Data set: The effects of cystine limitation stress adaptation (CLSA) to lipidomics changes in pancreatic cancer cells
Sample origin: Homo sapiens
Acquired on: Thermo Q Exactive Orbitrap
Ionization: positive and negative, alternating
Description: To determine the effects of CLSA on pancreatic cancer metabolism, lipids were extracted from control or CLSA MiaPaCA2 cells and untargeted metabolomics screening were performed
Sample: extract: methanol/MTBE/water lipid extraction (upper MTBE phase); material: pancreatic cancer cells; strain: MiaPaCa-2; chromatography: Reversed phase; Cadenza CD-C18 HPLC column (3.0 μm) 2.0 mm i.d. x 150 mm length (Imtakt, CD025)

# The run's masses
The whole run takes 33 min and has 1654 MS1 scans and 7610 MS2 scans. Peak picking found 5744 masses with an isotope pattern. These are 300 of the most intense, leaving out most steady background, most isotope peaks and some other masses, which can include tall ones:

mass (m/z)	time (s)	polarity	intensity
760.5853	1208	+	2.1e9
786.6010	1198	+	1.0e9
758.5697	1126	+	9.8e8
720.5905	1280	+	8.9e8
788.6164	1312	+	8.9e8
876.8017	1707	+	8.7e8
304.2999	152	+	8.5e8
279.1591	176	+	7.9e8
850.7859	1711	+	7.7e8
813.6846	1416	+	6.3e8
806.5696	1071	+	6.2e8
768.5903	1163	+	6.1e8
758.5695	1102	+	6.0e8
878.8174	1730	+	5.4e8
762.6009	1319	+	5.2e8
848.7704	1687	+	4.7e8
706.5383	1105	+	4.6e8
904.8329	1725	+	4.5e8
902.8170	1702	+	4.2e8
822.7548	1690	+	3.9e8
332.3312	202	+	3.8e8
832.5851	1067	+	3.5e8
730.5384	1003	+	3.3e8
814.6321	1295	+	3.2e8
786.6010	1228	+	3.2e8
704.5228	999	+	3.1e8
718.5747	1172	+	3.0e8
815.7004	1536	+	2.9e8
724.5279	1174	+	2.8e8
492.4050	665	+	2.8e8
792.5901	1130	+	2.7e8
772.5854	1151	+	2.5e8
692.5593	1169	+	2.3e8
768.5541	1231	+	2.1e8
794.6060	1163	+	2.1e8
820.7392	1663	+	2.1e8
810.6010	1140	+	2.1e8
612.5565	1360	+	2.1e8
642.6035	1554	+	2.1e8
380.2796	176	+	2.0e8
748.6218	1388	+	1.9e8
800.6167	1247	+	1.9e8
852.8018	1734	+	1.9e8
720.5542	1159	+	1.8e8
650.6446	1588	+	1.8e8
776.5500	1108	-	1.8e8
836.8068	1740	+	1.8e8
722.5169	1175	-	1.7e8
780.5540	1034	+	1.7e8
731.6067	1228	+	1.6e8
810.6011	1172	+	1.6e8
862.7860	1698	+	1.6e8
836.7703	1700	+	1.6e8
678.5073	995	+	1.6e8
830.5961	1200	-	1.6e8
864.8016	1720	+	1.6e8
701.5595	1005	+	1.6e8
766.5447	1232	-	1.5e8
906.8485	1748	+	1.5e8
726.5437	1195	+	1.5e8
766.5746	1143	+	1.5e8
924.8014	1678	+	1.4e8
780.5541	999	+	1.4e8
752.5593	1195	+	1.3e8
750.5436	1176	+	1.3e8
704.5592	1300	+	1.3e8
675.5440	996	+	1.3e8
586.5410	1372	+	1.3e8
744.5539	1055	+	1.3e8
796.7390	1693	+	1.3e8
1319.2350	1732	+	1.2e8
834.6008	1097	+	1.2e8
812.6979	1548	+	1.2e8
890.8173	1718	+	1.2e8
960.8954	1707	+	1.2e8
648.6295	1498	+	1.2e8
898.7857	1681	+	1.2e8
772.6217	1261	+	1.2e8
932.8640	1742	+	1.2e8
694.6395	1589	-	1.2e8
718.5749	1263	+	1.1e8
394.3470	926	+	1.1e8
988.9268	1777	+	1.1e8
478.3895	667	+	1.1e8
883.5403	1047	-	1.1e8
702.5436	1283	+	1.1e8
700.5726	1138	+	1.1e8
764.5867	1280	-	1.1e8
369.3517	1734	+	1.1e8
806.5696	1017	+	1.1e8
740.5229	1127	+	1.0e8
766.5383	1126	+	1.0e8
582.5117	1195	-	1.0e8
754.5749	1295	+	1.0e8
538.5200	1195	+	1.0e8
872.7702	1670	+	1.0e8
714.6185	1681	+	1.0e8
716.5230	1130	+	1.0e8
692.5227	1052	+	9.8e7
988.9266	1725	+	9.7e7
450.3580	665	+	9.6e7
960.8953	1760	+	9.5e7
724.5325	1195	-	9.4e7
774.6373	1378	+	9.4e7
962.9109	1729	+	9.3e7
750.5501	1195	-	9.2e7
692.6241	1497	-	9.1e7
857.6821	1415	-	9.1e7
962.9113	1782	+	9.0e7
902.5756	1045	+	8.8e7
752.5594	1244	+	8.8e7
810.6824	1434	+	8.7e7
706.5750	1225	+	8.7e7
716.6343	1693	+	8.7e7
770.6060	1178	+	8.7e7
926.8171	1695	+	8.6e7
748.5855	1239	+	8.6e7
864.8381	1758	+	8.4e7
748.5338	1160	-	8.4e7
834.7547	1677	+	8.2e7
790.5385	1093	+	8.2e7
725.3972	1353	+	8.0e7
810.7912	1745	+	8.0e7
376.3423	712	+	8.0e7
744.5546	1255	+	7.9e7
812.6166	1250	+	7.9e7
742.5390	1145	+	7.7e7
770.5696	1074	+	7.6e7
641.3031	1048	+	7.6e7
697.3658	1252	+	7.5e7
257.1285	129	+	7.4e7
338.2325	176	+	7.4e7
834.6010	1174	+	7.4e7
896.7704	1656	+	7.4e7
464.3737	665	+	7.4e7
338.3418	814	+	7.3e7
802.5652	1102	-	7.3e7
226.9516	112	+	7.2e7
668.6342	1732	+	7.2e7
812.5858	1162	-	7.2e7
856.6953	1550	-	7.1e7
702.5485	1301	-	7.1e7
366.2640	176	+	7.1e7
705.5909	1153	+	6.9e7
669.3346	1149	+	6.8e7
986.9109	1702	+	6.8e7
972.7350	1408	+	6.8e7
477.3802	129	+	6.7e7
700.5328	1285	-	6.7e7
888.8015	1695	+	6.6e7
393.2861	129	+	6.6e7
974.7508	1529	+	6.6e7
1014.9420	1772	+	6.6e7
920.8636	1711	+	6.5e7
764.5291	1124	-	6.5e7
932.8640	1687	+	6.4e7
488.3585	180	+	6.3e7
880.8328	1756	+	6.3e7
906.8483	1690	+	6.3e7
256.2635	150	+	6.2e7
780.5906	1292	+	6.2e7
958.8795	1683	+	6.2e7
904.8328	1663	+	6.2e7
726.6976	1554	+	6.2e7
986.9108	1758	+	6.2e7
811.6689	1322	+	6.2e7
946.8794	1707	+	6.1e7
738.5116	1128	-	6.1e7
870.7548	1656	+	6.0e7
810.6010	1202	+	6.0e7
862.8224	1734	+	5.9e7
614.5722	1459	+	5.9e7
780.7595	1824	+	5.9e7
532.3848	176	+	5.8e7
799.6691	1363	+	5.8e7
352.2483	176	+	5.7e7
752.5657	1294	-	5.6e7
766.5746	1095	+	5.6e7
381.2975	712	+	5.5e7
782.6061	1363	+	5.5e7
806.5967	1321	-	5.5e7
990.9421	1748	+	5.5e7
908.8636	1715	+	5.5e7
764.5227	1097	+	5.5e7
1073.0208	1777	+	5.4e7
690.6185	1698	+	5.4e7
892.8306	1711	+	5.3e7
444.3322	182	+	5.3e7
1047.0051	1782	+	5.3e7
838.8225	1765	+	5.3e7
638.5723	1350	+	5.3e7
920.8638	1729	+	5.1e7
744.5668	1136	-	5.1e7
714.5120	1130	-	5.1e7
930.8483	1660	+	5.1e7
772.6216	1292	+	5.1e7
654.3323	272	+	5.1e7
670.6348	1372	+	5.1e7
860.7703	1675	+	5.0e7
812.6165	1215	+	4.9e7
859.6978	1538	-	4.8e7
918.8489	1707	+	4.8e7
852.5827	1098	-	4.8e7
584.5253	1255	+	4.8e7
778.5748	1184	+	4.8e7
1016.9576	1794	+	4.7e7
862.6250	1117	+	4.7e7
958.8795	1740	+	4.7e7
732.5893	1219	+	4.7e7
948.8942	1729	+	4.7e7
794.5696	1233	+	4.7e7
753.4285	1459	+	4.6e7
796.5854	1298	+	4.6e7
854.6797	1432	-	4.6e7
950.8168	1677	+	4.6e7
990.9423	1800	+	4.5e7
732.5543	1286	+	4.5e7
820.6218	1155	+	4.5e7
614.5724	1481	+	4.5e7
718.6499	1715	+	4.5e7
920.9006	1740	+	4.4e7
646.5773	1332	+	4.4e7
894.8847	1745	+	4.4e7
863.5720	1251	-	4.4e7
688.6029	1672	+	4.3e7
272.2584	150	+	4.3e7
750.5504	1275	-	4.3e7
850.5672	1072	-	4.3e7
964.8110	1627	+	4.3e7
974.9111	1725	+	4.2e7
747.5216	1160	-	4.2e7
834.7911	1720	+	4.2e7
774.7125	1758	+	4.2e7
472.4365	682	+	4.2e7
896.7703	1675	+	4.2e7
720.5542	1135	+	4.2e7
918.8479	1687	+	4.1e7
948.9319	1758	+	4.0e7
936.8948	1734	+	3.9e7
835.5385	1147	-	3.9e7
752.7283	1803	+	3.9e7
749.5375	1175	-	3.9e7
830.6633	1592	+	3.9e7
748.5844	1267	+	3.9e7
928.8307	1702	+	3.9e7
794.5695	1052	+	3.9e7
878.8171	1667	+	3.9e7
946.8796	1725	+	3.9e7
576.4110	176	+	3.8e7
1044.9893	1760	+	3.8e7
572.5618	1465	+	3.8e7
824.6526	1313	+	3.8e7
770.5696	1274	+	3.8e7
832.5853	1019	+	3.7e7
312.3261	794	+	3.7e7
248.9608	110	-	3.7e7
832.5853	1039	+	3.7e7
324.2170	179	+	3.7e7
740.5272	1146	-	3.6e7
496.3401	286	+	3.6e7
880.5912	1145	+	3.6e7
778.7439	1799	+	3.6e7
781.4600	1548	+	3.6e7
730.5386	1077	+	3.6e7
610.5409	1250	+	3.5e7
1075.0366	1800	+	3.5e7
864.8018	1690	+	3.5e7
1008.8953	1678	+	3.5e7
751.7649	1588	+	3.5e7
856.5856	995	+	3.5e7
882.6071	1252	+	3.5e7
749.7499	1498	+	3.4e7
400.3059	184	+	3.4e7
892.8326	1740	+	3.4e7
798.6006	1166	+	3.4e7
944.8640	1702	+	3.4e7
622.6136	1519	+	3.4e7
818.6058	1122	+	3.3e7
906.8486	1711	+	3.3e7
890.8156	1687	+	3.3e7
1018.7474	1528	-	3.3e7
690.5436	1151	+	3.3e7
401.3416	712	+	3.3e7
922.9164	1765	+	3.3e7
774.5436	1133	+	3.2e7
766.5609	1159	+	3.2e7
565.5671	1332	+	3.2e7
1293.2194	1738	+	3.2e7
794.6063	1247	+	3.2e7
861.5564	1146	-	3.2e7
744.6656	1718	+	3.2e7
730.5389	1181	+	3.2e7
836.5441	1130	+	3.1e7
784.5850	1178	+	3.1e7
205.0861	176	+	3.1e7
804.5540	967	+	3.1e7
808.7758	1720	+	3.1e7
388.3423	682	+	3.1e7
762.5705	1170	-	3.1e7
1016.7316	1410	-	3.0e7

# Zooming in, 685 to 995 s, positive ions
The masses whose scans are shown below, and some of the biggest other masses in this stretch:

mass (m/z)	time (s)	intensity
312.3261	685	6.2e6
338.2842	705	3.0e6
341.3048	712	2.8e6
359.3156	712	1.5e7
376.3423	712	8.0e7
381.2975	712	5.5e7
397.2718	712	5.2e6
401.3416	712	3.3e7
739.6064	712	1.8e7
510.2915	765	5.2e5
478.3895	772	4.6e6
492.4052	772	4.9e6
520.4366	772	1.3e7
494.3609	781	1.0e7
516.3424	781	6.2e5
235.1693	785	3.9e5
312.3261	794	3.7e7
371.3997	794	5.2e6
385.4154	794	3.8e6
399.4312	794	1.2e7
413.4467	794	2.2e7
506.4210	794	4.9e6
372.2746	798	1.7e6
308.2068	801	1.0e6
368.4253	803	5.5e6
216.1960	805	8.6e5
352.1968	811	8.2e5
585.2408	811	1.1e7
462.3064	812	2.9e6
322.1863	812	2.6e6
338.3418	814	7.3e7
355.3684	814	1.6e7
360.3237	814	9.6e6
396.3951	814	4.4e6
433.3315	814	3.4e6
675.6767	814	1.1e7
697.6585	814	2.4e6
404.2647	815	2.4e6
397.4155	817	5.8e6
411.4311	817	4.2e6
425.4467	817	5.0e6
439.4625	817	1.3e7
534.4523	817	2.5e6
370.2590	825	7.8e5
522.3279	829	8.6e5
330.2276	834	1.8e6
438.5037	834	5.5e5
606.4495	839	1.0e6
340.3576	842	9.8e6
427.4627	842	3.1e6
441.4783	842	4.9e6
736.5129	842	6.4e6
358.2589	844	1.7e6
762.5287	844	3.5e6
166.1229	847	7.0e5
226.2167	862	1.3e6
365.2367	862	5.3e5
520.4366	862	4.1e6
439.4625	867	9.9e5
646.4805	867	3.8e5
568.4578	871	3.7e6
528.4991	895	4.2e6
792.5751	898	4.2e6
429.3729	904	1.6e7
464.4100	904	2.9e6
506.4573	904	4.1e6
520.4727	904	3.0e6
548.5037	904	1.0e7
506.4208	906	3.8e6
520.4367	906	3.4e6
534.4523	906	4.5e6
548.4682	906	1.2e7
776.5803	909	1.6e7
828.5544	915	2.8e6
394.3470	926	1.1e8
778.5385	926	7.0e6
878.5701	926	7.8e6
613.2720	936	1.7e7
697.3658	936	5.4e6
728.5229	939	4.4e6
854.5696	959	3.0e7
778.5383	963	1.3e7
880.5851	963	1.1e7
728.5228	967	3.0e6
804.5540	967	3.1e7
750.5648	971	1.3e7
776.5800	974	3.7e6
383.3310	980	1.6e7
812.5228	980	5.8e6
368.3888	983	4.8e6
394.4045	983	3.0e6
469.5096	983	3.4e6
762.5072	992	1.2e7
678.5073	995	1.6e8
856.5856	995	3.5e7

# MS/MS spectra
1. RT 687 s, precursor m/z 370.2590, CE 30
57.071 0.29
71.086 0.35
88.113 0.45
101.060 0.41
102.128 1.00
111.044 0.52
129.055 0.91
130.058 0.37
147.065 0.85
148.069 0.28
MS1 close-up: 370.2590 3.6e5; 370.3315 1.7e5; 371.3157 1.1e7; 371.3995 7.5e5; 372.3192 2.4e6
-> Best ion formula, uncertain: C20H36NO5+. Estimated probability 0.77.
Assigned peaks: 57.071 C4H9+; 71.086 C5H11+; 88.113 C5H14N+; 101.060 C5H9O2+; 102.128 C6H16N+; 111.044 C6H7O2+; 129.055 C6H9O3+; 147.065 C6H11O4+

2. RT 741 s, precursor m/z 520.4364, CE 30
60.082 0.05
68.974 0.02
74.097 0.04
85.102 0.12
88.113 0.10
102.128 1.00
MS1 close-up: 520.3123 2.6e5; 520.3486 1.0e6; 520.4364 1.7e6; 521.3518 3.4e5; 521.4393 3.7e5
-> Precursor ion composition C32H58NO4+; no structure assigned.
Assigned peaks: 60.082 C3H10N+; 74.097 C4H12N+; 85.102 C6H13+; 88.113 C5H14N+; 102.128 C6H16N+

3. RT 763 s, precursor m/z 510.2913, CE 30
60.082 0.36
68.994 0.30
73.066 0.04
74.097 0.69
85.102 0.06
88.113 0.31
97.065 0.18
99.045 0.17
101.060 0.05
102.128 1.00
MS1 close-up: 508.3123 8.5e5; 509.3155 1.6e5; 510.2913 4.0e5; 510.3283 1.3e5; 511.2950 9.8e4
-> Fragments with one fitting formula: 102.128 C6H16N+, 99.045 C5H7O2+, 97.065 C6H9O+, 88.113 C5H14N+, 85.102 C6H13+, 74.097 C4H12N+. Formula: undetermined. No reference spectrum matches.

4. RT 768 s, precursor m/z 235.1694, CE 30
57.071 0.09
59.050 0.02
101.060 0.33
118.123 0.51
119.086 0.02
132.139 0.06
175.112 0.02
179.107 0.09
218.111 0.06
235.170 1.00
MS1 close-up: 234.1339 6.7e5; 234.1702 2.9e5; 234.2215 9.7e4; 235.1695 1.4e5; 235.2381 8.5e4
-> Ion C15H23O2+, likely [M+H]+ of C15H22O2; structure open.

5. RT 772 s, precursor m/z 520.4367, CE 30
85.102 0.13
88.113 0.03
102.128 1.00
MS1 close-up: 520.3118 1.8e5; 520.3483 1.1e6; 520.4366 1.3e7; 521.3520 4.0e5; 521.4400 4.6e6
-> Precursor ion composition C32H58NO4+; no structure assigned.
Assigned peaks: 85.102 C6H13+; 102.128 C6H16N+

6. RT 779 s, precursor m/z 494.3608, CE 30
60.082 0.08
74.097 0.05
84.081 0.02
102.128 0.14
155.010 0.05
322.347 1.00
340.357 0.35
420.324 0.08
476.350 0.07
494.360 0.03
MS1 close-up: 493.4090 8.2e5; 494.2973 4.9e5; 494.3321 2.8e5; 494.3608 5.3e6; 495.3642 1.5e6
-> Probably LPE O-20:1, C25H52NO6P, as [M+H]+. Estimated probability 0.89.
Assigned peaks: 60.082 C3H10N+; 74.097 C4H12N+; 102.128 C6H16N+; 155.010 C3H8O5P+; 322.347 C22H44N+; 340.357 C22H46NO+; 420.324 C22H47NO4P+; 476.350 C25H51NO5P+; 494.360 precursor

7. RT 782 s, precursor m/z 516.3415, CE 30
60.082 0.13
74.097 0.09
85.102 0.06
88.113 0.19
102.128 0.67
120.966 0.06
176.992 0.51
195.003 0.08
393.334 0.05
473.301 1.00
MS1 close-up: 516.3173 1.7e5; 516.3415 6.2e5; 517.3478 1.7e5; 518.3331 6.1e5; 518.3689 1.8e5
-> Elutes with scan 6, and together they fit one molecule, C25H52NO6P, as [M+H]+ there and [M+Na]+ here. Tentatively the lipid LPE O-20:1 (C25H52NO6P, [M+Na]+). Estimated probability 0.69.
Assigned peaks: 60.082 C3H10N+; 74.097 C4H12N+; 85.102 C6H13+; 88.113 C5H14N+; 102.128 C6H16N+; 176.992 C3H7NaO5P+; 195.003 C3H9NaO6P+; 393.334 C23H46NaO3+; 473.301 C23H47NaO6P+

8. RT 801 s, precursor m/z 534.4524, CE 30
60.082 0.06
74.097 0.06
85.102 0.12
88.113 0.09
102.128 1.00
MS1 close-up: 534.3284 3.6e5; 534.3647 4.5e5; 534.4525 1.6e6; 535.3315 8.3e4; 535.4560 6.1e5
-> Level 4: C33H60NO4+.
Assigned peaks: 60.082 C3H10N+; 74.097 C4H12N+; 85.102 C6H13+; 88.113 C5H14N+; 102.128 C6H16N+

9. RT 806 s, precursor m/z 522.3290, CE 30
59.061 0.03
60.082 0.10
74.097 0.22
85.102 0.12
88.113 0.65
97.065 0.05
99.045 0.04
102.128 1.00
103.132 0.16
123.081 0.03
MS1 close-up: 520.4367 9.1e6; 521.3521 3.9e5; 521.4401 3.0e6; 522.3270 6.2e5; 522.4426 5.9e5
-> Fragments with one fitting formula: 102.128 C6H16N+, 88.113 C5H14N+, 85.102 C6H13+, 74.097 C4H12N+. Tentative formulas, best first: C25H48NO10+, score 0.39. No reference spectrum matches. The spectrum may be mixed.

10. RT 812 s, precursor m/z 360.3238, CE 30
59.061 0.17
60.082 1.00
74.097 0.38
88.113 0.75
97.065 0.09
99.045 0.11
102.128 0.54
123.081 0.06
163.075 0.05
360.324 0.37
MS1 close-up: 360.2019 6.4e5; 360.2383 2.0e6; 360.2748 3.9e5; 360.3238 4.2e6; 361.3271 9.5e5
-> Tentatively the lipid FA 22:1 amide (C22H43NO, [M+Na]+). Another ion of the same compound would help confirm this. Estimated probability 0.79.
Assigned peaks: 60.082 C3H10N+; 74.097 C4H12N+; 88.113 C5H14N+; 97.065 C6H9O+; 102.128 C6H16N+; 123.081 C8H11O+; 360.324 precursor

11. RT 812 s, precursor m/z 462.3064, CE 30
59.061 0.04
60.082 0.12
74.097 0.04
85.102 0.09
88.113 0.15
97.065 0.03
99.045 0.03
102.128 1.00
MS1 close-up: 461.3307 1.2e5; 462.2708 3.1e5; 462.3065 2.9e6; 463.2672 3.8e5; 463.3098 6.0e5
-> Fragments with one fitting formula: 102.128 C6H16N+, 88.113 C5H14N+, 85.102 C6H13+. Tentative formulas, best first: C23H44NO8+, score 0.86. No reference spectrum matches.

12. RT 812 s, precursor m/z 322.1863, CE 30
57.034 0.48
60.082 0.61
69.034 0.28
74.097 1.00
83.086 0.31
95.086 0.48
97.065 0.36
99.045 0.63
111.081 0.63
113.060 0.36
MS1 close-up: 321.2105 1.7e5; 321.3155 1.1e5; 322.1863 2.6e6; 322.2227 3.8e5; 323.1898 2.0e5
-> Best ion formula, uncertain: C14H28NO7+. Estimated probability 0.76.
Assigned peaks: 57.034 C3H5O+; 69.034 C4H5O+; 83.086 C6H11+; 95.086 C7H11+; 97.065 C6H9O+; 99.045 C5H7O2+; 111.081 C7H11O+; 113.060 C6H9O2+

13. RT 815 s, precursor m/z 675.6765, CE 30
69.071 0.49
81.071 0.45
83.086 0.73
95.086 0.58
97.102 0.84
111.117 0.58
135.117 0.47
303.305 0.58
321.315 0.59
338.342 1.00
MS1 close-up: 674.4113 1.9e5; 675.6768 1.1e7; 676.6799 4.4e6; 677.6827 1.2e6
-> Elutes with scan 10, and together they fit one molecule, C22H43NO, as [M+Na]+ there and [2M+H]+ here. So this ion is probably C44H87N2O2+.
Assigned peaks: 69.071 C5H9+; 81.071 C6H9+; 83.086 C6H11+; 95.086 C7H11+; 97.102 C7H13+; 111.117 C8H15+; 135.117 C10H15+; 303.305 C22H39+; 321.315 C22H41O+; 338.342 C22H44NO+

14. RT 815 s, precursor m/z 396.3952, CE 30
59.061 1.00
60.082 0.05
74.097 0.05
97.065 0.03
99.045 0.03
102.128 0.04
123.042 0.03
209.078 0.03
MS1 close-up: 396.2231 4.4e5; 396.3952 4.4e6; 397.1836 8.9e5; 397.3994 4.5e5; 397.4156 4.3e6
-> Composition C24H50N3O+; not identified further. Another ion of the same compound would help confirm this. Estimated probability 0.91.
Assigned peaks: 59.061 C2H7N2+; 60.082 C3H10N+; 74.097 C4H12N+; 102.128 C6H16N+

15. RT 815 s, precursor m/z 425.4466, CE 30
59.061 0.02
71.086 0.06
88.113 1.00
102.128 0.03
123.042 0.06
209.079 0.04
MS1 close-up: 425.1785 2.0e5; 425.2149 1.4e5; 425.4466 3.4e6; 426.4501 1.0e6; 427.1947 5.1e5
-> [M+NH4]+ of C27H53NO; a weak lead is CCCCCCCCC=CCCCCCCCCCCCC(=O)NCCCCC or something close to it. A better scan would help confirm this. Estimated probability 0.59.
Assigned peaks: 71.086 C5H11+; 88.113 C5H14N+

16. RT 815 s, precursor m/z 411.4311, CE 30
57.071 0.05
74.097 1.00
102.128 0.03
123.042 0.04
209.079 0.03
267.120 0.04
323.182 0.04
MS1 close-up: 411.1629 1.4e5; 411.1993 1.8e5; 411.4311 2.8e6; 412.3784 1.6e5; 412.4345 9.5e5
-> Tentative formulas, best first: C26H55N2O+, score 0.69. If right, neutral C26H54N2O, [M+H]+. Under C26H55N2O+: fragment formulas: 74.097 C4H12N+, 57.071 C4H9+. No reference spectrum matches.

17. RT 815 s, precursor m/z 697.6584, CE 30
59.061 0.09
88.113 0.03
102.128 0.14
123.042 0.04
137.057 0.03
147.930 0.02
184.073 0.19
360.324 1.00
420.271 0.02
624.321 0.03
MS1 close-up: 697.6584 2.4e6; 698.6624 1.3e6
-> Elutes with scan 10, and the two masses fit one molecule, C22H43NO, as [M+Na]+ there and [2M+Na]+ here. The ion is then C44H86N2NaO2+.
Assigned peaks: 59.061 C2H7N2+; 102.128 C6H16N+; 360.324 C22H43NNaO+

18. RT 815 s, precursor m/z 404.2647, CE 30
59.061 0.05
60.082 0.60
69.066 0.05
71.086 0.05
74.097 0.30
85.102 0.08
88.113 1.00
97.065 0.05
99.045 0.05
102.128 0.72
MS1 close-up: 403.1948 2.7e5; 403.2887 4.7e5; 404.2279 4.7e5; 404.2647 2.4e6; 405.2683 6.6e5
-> Fragments with one fitting formula: 102.128 C6H16N+, 88.113 C5H14N+, 85.102 C6H13+, 74.097 C4H12N+. Formula: undetermined. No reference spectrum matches.

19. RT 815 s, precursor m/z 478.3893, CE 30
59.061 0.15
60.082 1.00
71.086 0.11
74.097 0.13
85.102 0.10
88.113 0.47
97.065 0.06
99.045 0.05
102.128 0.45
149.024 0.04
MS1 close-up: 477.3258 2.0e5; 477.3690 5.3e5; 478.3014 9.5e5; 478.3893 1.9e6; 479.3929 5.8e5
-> Best ion formula, uncertain: C29H52NO4+. Estimated probability 0.84. Likely class: Steroids and steroid derivatives.
Assigned peaks: 71.086 C5H11+; 85.102 C6H13+; 97.065 C6H9O+; 99.045 C5H7O2+; 149.024 C8H5O3+

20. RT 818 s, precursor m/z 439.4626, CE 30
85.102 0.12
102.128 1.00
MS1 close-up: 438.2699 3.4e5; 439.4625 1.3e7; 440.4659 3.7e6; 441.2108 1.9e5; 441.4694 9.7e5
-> Best ion formula, uncertain: C28H59N2O+. Estimated probability 0.77.
Assigned peaks: 85.102 C6H13+; 102.128 C6H16N+

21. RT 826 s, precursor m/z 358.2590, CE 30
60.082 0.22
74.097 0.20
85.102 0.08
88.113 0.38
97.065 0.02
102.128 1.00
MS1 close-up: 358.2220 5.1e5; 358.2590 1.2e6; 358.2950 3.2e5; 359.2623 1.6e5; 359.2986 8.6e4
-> Best ion formula, uncertain: C19H36NO5+. Estimated probability 0.79.
Assigned peaks: 60.082 C3H10N+; 74.097 C4H12N+; 85.102 C6H13+; 88.113 C5H14N+; 102.128 C6H16N+

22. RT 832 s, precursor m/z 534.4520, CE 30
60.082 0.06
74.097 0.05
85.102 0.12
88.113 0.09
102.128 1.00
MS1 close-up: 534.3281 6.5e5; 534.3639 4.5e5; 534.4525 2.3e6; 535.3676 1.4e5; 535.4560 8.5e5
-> The ion is best explained as C33H60NO4+.
Assigned peaks: 60.082 C3H10N+; 74.097 C4H12N+; 85.102 C6H13+; 88.113 C5H14N+; 102.128 C6H16N+

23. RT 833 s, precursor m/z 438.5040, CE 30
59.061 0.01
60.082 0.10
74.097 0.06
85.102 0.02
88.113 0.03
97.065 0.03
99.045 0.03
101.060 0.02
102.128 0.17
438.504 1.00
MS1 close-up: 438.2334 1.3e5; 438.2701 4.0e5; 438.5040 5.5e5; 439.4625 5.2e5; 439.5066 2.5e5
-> Best ion formula, uncertain: C30H64N+. Estimated probability 0.74. The spectrum may be mixed.
Assigned peaks: 60.082 C3H10N+; 74.097 C4H12N+; 85.102 C6H13+; 88.113 C5H14N+; 102.128 C6H16N+; 438.504 precursor
Structure candidates for C30H64N [M]+, most likely first: triethyl(tetracosyl)azanium, CCCCCCCCCCCCCCCCCCCCCCCC[N+](CC)(CC)CC 0.10; something else 0.90

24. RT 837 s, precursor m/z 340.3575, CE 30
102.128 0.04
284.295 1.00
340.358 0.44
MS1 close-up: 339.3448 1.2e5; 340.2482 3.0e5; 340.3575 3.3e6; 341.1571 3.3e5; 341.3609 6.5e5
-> Composition C22H46NO+; not identified further. Estimated probability 0.98.
Assigned peaks: 102.128 C6H16N+; 284.295 C18H38NO+; 340.358 precursor

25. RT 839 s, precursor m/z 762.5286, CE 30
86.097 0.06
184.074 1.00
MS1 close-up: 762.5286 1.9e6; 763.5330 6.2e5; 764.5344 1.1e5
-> Ion C40H77NO10P+, likely [M+H]+ of C40H76NO10P; structure open. Estimated probability 0.96. Likely class: Glycerophospholipids.
Assigned peaks: 86.097 C5H12N+; 184.074 C5H15NO4P+

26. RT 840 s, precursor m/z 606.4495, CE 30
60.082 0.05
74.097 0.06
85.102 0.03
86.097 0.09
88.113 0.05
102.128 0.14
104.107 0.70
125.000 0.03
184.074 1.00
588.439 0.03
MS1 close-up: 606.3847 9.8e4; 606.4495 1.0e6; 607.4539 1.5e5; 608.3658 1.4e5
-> Fragments are those of a lysophosphatidylcholine. Mass fits LPC 24:1, C32H64NO7P, as [M+H]+. The chain is known only by its carbons and double bonds.
Assigned peaks: 60.082 C3H10N+; 74.097 C4H12N+; 86.097 C5H12N+; 88.113 C5H14N+; 102.128 C6H16N+; 104.107 C5H14NO+; 184.074 C5H15NO4P+

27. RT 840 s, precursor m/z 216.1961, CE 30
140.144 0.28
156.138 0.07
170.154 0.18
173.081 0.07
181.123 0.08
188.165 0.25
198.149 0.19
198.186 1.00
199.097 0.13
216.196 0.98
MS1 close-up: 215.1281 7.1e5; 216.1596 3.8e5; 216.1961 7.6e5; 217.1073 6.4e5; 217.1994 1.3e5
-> Ion C12H26NO2+, likely [M+H]+ of C12H25NO2; structure open. Estimated probability 0.81.
Assigned peaks: 140.144 C9H18N+; 156.138 C9H18NO+; 170.154 C10H20NO+; 188.165 C10H22NO2+; 198.186 C12H24NO+; 216.196 precursor

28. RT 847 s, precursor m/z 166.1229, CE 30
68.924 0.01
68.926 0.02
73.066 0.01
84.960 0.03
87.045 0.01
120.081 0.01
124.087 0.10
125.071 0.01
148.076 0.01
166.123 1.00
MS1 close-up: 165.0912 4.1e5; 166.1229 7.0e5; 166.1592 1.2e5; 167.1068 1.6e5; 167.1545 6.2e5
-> Best ion formula, uncertain: C10H16NO+. This spectrum alone may not be enough to confirm it.

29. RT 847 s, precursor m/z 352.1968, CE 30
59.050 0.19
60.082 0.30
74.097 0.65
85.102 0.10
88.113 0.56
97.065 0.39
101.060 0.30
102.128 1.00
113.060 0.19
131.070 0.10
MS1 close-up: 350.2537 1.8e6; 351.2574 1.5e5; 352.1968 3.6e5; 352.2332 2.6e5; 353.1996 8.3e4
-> Best ion formula, uncertain: C15H30NO8+. Estimated probability 0.78.
Assigned peaks: 59.050 C3H7O+; 85.102 C6H13+; 97.065 C6H9O+; 101.060 C5H9O2+; 113.060 C6H9O2+; 131.070 C6H11O3+

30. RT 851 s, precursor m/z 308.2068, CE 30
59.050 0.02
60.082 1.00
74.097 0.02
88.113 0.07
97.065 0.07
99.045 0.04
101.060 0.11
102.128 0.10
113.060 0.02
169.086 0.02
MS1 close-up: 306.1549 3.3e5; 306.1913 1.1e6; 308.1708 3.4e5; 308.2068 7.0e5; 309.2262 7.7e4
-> Composition C14H30NO6+; not identified further. Estimated probability 0.99.
Assigned peaks: 60.082 C3H10N+; 88.113 C5H14N+; 97.065 C6H9O+; 99.045 C5H7O2+; 101.060 C5H9O2+; 102.128 C6H16N+

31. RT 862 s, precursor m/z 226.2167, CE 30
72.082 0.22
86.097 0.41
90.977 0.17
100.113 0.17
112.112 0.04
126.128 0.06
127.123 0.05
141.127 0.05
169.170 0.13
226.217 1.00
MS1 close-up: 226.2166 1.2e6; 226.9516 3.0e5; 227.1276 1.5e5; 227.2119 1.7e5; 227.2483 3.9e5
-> Composition C14H28NO+; not identified further. Estimated probability 0.99.
Assigned peaks: 72.082 C4H10N+; 86.097 C5H12N+; 100.113 C6H14N+; 112.112 C7H14N+; 126.128 C8H16N+; 141.127 C9H17O+; 226.217 precursor

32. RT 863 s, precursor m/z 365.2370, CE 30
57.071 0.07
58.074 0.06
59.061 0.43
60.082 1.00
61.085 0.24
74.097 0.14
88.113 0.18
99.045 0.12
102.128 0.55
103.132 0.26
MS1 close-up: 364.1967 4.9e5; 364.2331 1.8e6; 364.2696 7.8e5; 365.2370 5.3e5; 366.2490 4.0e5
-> Fragments with one fitting formula: 102.128 C6H16N+, 99.045 C5H7O2+, 88.113 C5H14N+, 74.097 C4H12N+. Formula: undetermined. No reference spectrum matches.

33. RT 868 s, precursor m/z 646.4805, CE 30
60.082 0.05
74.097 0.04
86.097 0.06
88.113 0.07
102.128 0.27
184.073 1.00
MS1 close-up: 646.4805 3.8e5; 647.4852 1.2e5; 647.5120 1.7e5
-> Best ion formula, uncertain: C35H69NO7P+. Estimated probability 0.76. Likely class: Glycerophospholipids.
Assigned peaks: 60.082 C3H10N+; 86.097 C5H12N+; 88.113 C5H14N+; 102.128 C6H16N+; 184.073 C5H15NO4P+

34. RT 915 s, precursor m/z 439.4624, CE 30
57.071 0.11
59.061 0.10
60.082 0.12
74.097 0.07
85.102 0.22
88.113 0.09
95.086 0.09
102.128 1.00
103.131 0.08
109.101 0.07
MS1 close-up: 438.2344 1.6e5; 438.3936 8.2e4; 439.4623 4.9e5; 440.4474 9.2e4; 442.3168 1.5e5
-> Ion C28H59N2O+; neutral C28H58N2O, RDBE 1; structure open.
Assigned peaks: 57.071 C4H9+; 59.061 C2H7N2+; 60.082 C3H10N+; 74.097 C4H12N+; 85.102 C6H13+; 88.113 C5H14N+; 95.086 C7H11+; 102.128 C6H16N+; 109.101 C8H13+

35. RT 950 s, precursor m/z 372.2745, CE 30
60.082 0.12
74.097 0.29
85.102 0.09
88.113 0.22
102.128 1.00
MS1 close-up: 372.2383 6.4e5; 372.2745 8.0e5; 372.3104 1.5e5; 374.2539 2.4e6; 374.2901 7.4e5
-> Best ion formula, uncertain: C20H38NO5+. Estimated probability 0.73.
Assigned peaks: 60.082 C3H10N+; 74.097 C4H12N+; 85.102 C6H13+; 88.113 C5H14N+; 102.128 C6H16N+

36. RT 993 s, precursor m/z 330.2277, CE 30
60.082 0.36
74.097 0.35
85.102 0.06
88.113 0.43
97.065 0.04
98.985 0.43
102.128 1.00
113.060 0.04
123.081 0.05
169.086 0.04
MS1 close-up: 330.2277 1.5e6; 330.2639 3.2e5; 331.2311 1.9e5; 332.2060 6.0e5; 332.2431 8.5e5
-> Fragments with one fitting formula: 123.081 C8H11O+, 102.128 C6H16N+, 88.113 C5H14N+, 85.102 C6H13+, 74.097 C4H12N+. Formula: undetermined. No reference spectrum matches.

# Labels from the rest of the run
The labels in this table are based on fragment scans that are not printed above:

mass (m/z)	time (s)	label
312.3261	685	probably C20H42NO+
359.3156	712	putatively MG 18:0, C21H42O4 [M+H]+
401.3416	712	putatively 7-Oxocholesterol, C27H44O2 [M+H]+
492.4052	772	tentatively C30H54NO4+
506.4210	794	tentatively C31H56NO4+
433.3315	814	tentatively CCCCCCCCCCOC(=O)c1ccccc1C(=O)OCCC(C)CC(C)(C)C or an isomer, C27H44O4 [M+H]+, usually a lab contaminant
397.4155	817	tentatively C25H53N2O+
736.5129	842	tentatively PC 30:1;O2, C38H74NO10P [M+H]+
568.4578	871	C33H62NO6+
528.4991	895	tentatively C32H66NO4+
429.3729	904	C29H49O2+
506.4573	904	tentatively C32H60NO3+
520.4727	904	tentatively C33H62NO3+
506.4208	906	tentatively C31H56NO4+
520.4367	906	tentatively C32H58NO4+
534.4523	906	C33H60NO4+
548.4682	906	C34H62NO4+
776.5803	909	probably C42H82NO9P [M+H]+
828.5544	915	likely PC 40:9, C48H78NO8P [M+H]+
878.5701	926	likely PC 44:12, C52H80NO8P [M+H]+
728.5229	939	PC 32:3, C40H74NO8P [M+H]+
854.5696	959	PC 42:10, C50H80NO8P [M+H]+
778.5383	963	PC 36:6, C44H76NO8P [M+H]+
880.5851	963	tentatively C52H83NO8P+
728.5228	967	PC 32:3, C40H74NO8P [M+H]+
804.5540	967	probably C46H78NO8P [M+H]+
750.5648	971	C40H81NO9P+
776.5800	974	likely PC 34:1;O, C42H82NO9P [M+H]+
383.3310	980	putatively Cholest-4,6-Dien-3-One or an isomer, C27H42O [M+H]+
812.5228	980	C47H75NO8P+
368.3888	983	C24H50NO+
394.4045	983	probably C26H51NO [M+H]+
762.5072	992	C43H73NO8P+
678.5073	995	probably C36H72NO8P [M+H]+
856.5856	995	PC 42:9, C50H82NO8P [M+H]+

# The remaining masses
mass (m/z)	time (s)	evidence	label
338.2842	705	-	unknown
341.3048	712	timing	probably [M+H-H2O]+ of the molecule that gives 359.3156 (putatively MG 18:0)
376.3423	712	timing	probably [M+NH4]+ of the molecule that gives 359.3156 (putatively MG 18:0)
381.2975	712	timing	probably [M+Na]+ of the molecule that gives 359.3156 (putatively MG 18:0)
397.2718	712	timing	probably [M+K]+ of the molecule that gives 359.3156 (putatively MG 18:0)
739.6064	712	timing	probably [2M+Na]+ of the molecule that gives 359.3156 (putatively MG 18:0)
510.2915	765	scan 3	unknown
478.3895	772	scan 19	tentatively C29H52NO4+
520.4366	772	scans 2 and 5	C32H58NO4+
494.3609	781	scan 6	likely LPE O-20:1, C25H52NO6P [M+H]+
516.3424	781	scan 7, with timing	probably [M+Na]+ of the molecule that gives 494.3609 (likely LPE O-20:1)
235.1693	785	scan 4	probably C15H22O2 [M+H]+
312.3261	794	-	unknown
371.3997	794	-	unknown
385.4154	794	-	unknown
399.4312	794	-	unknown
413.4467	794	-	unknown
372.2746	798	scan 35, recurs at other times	tentatively C20H38NO5+ (perhaps background, or a peak's tail)
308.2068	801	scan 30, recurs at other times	C14H30NO6+ (perhaps background, or a peak's tail)
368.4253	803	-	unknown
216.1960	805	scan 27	probably C12H25NO2 [M+H]+
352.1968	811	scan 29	tentatively C15H30NO8+
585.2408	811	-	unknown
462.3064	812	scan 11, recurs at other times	unknown (perhaps background, or a peak's tail)
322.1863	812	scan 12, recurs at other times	tentatively C14H28NO7+ (perhaps background, or a peak's tail)
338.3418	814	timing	probably [M+H]+ of the molecule that gives 360.3237 (tentatively FA 22:1 amide), usually a lab contaminant
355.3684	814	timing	probably [M+NH4]+ of the molecule that gives 360.3237 (tentatively FA 22:1 amide), usually a lab contaminant
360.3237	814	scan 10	tentatively FA 22:1 amide, C22H43NO [M+Na]+, usually a lab contaminant
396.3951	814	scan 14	probably C24H50N3O+
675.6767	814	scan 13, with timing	probably [2M+H]+ of the molecule that gives 360.3237 (tentatively FA 22:1 amide), usually a lab contaminant
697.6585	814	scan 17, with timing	probably [2M+Na]+ of the molecule that gives 360.3237 (tentatively FA 22:1 amide), usually a lab contaminant
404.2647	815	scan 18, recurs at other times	unknown (perhaps background, or a peak's tail)
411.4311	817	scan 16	unknown
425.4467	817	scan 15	tentatively CCCCCCCCC=CCCCCCCCCCCCC(=O)NCCCCC or an isomer, C27H53NO [M+NH4]+, usually a lab contaminant
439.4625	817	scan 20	tentatively C28H59N2O+
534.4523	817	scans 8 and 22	C33H60NO4+
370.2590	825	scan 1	tentatively C20H36NO5+
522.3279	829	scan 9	unknown
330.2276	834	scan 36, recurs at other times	unknown (perhaps background, or a peak's tail)
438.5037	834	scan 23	tentatively C30H64N+ (the spectrum may be mixed)
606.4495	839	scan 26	LPC 24:1, C32H64NO7P [M+H]+
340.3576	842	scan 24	C22H46NO+
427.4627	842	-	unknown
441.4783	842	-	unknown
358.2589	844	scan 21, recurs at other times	tentatively C19H36NO5+ (perhaps background, or a peak's tail)
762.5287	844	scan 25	probably C40H76NO10P [M+H]+
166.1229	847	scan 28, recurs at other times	tentatively C10H16NO+ (perhaps background, or a peak's tail)
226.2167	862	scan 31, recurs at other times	C14H28NO+ (perhaps background, or a peak's tail)
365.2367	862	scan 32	unknown
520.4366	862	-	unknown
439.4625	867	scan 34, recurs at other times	C28H59N2O+ (perhaps background, or a peak's tail)
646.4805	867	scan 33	tentatively C35H69NO7P+
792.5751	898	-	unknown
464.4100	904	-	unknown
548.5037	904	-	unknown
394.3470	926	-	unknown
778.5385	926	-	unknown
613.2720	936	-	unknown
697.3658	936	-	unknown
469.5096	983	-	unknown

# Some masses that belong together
- At 712 s, 6 masses probably come from one molecule, putatively MG 18:0 (C21H42O4): 359.3156 [M+H]+, 381.2975 [M+Na]+, 376.3423 [M+NH4]+, 397.2718 [M+K]+, 341.3048 [M+H-H2O]+ and 739.6064 [2M+Na]+.
- At 781 s, 2 masses probably come from one molecule, likely LPE O-20:1 (C25H52NO6P): 494.3609 [M+H]+ and 516.3424 [M+Na]+.
- At 814 s, 5 masses probably come from one molecule, tentatively FA 22:1 amide (C22H43NO), usually a lab contaminant: 360.3237 [M+Na]+, 338.3418 [M+H]+, 355.3684 [M+NH4]+, 675.6767 [2M+H]+ and 697.6585 [2M+Na]+.